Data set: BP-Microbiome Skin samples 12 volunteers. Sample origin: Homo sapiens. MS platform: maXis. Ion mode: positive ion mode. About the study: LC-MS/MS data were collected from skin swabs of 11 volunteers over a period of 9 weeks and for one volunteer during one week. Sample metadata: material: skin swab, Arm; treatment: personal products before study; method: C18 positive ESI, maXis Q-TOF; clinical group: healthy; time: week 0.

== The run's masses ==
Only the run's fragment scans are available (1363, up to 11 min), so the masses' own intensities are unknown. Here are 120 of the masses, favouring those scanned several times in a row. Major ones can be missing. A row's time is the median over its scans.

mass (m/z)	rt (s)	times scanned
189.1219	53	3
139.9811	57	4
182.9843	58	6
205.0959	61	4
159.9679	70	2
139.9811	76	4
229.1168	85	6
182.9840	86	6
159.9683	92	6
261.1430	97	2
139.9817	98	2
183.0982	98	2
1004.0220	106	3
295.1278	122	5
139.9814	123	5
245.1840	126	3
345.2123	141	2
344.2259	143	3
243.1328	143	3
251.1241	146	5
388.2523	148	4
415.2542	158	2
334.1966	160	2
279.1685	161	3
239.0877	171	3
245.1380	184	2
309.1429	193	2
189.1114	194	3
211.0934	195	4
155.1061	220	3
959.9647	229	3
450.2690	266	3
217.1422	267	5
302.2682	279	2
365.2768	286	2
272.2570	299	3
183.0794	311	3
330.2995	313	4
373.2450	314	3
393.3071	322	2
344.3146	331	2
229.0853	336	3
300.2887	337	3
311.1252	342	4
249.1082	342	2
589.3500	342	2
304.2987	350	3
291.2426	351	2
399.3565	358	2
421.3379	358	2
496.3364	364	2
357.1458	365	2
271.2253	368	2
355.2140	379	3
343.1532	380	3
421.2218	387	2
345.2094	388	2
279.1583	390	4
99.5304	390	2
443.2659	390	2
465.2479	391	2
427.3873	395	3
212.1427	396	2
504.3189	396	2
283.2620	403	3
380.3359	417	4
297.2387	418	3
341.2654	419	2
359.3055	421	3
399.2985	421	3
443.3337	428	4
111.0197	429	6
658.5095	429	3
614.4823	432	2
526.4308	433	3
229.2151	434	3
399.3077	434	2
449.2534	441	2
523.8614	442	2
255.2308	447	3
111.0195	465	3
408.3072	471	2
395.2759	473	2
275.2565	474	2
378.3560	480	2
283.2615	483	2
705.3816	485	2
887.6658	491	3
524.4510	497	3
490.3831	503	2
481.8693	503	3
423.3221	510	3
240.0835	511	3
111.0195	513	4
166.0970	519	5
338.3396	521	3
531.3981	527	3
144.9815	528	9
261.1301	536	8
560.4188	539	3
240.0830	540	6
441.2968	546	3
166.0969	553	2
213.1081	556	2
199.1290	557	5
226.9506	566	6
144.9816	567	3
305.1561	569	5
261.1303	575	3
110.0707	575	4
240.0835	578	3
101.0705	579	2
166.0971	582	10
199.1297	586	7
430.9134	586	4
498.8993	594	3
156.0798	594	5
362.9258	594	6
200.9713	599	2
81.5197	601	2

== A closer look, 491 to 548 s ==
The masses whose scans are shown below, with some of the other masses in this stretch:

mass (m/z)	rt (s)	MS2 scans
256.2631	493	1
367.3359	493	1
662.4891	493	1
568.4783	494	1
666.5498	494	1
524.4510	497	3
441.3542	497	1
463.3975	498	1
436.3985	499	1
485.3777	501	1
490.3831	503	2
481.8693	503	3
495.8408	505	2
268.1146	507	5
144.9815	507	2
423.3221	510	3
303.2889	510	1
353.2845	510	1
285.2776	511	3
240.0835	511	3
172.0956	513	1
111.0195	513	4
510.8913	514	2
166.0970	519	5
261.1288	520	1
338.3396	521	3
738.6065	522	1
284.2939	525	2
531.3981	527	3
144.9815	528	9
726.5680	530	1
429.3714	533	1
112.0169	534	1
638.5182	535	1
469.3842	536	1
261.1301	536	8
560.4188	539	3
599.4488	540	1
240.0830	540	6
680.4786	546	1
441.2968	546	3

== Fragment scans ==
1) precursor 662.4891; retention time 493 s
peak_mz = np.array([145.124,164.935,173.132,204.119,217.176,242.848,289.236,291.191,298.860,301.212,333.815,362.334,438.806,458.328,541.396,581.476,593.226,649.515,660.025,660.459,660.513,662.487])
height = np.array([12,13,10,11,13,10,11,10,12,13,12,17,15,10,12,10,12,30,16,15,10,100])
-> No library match. No formula scored well. Fragments with one fitting formula: 173.132 C13H17+, 145.124 C8H17O2+.

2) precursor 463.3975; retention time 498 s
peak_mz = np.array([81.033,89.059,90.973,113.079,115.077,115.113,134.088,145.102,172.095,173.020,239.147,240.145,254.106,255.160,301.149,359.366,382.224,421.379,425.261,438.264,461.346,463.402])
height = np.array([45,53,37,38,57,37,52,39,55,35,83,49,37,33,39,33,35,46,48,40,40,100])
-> Tentative composition C26H55O6+. This ion alone may not settle the call. Some main peaks are unassigned, so the spectrum may be mixed.

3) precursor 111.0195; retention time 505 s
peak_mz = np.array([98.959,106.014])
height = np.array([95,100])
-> Tentative composition C2H8O3P+. A better scan would help confirm this.

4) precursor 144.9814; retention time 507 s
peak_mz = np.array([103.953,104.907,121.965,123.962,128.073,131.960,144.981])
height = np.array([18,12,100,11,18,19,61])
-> Likely inorganic or metal-containing ion.

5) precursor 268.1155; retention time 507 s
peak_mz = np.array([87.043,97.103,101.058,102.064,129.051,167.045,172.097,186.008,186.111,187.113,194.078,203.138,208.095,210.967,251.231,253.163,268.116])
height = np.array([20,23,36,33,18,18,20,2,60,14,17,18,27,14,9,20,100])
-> Likely formula C11H19NO5 ([M+Na]+, ion C11H19NNaO5+). Class: Carboxylic acids and derivatives. A better scan would help confirm this.
Possible structures for C11H19NO5 [M+Na]+ (probability): CCC(=O)OCCN(CCOC(C)=O)C(C)=O (in silico) (0.09); 2-[formyl(2-propanoyloxyethyl)amino]ethyl propanoate, CCC(=O)OCCN(C=O)CCOC(=O)CC (0.08); something else (0.83)
Peak formulas, by exact mass: 87.043 C4H7O2+; 101.058 C5H9O2+; 129.051 C4H10NaO3+; 172.097 C8H14NO3+ loss of C3H5NaO2; 194.078 C8H13NNaO3+ loss of C3H6O2; 208.095 C9H15NNaO3+ loss of C2H4O2; 268.116 C11H19NNaO5+ precursor

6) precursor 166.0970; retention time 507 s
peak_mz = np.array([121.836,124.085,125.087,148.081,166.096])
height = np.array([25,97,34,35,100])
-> Likely formula C8H11N3O ([M+H]+, ion C8H12N3O+). A better scan would help confirm this.
Peak formulas, by exact mass: 124.085 C6H10N3+ loss of C2H2O; 166.096 C8H12N3O+ precursor

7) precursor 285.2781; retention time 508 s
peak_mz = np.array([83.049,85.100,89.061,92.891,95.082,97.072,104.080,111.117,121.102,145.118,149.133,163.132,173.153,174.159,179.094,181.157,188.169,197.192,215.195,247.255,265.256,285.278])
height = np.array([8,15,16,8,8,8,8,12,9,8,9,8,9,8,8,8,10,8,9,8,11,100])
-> Tentative composition C18H37O2+.

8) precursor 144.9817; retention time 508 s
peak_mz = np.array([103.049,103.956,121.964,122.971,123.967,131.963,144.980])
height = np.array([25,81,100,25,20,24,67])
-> Likely inorganic or metal-containing ion.

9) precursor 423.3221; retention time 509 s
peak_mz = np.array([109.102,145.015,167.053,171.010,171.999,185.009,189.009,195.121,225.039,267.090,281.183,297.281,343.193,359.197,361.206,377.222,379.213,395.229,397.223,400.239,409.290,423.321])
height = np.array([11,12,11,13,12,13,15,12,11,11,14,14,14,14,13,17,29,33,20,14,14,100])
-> Tentative composition C27H44NaO2+. This ion alone may not settle the call. Some main peaks are unassigned, so the spectrum may be mixed.

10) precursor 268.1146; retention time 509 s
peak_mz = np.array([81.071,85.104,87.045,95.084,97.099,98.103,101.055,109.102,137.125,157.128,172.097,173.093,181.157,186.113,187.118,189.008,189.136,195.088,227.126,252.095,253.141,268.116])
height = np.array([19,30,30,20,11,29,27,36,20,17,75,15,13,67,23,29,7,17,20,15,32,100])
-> Likely formula C11H19NO5 ([M+Na]+, ion C11H19NNaO5+). Class: Carboxylic acids and derivatives. A better scan would help confirm this.
Possible structures for C11H19NO5 [M+Na]+ (probability): CCC(=O)OCCN(CCOC(C)=O)C(C)=O (in silico) (0.09); 2-[formyl(2-propanoyloxyethyl)amino]ethyl propanoate, CCC(=O)OCCN(C=O)CCOC(=O)CC (0.08); something else (0.83)
Peak formulas, by exact mass: 81.071 C6H9+; 87.045 C4H7O2+; 109.102 C8H13+; 172.097 C8H14NO3+ loss of C3H5NaO2; 173.093 C10H14NaO+ loss of CH5NO4; 186.113 C9H16NO3+ loss of C2H3NaO2; 268.116 C11H19NNaO5+ precursor

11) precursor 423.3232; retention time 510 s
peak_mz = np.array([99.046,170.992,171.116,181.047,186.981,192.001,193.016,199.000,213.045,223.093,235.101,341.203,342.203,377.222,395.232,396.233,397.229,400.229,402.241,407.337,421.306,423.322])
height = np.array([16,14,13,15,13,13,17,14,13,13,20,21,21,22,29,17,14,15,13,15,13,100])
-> Tentative composition C27H44NaO2+. This ion alone may not settle the call. Some main peaks are unassigned, so the spectrum may be mixed.

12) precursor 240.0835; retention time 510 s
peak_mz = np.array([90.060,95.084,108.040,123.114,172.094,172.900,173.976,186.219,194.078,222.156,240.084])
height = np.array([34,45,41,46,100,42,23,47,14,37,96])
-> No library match. No formula scored well. Precursor loses CH2O2 to 194.078, C5H8O4 to 108.040.

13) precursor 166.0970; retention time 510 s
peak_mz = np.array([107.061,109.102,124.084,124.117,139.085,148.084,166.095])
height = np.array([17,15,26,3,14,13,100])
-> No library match. No formula scored well. Precursor loses HCN to 139.085.

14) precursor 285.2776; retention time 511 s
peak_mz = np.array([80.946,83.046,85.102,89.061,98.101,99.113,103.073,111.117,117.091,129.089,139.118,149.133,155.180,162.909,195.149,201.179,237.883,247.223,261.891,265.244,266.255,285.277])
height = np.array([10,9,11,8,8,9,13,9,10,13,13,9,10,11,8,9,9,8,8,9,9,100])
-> Composition C18H37O2+; not identified further. A better scan would help confirm this.

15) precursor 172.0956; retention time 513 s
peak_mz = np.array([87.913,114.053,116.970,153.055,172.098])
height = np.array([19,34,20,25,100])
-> Tentative composition C8H14NO3+. A better scan would help confirm this.

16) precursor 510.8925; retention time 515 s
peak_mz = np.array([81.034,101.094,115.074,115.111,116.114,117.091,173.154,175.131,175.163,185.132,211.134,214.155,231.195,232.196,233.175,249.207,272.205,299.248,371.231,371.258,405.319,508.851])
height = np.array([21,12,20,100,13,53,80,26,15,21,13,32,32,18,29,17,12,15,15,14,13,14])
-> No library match. No formula scored well.

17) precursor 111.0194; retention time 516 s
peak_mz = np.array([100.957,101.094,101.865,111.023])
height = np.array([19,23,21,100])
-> Tentative composition C2H8O3P+. A better scan would help confirm this.

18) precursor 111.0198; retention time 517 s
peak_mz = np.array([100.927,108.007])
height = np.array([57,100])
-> Tentative composition C2H8O3P+. A better scan would help confirm this.

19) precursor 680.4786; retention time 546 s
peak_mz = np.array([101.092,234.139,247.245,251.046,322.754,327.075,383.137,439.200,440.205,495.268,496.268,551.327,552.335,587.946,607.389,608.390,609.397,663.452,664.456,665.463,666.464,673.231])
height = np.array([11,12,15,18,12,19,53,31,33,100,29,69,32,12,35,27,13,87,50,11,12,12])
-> Composition C42H67NO4P+; not identified further. Class: Organic phosphoric acids and derivatives.
Peak formulas, by exact mass: 251.046 C12H12O4P+; 327.075 C18H16O4P+; 383.137 C22H24O4P+; 439.200 C26H32O4P+; 495.268 C30H40O4P+; 551.327 C34H48O4P+; 607.389 C38H56O4P+ loss of C4H11N; 608.390 C37H55NO4P+ loss of C5H12; 663.452 C42H64O4P+ loss of NH3; 666.464 C41H65NO4P+ loss of CH2

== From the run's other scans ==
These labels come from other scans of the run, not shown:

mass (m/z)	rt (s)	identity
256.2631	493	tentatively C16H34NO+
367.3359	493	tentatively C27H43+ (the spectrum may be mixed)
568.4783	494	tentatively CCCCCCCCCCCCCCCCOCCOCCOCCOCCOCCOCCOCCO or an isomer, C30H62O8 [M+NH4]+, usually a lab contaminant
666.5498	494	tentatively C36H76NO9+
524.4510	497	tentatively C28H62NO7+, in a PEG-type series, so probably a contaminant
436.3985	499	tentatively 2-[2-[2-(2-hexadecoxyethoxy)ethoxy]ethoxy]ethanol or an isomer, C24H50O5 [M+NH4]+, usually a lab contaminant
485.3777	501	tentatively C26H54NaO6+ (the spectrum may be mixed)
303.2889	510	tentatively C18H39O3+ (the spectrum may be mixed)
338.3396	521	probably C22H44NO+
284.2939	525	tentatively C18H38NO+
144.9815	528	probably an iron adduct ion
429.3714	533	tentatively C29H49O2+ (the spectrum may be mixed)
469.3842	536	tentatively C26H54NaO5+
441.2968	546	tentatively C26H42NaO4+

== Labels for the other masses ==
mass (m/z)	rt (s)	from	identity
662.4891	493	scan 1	unknown
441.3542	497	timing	probably [M+Na]+ of the molecule that gives 436.3985 (C24H50O5), usually a lab contaminant
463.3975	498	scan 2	tentatively C26H55O6+ (the spectrum may be mixed)
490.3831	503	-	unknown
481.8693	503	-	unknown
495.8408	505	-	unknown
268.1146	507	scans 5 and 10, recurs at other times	probably C11H19NO5 [M+Na]+ (perhaps background, or a peak's tail)
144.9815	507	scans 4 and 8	probably an inorganic or metal-containing ion
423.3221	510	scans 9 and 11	tentatively C27H44NaO2+ (the spectrum may be mixed)
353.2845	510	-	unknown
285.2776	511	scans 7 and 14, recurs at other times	tentatively C18H37O2+ (perhaps background, or a peak's tail)
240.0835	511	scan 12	unknown
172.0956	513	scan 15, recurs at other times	tentatively C8H14NO3+ (perhaps background, or a peak's tail)
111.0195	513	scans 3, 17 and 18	tentatively C2H8O3P+
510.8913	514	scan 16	unknown
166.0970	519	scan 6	probably C8H11N3O [M+H]+
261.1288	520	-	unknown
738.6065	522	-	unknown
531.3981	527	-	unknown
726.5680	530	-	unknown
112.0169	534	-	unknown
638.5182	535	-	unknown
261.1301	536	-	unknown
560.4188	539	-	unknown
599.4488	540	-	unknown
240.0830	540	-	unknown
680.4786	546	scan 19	C42H67NO4P+

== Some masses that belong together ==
- At 499 s, 2 masses probably come from one molecule, tentatively 2-[2-[2-(2-hexadecoxyethoxy)ethoxy]ethoxy]ethanol or an isomer (C24H50O5), usually a lab contaminant: 436.3985 [M+NH4]+ and 441.3542 [M+Na]+.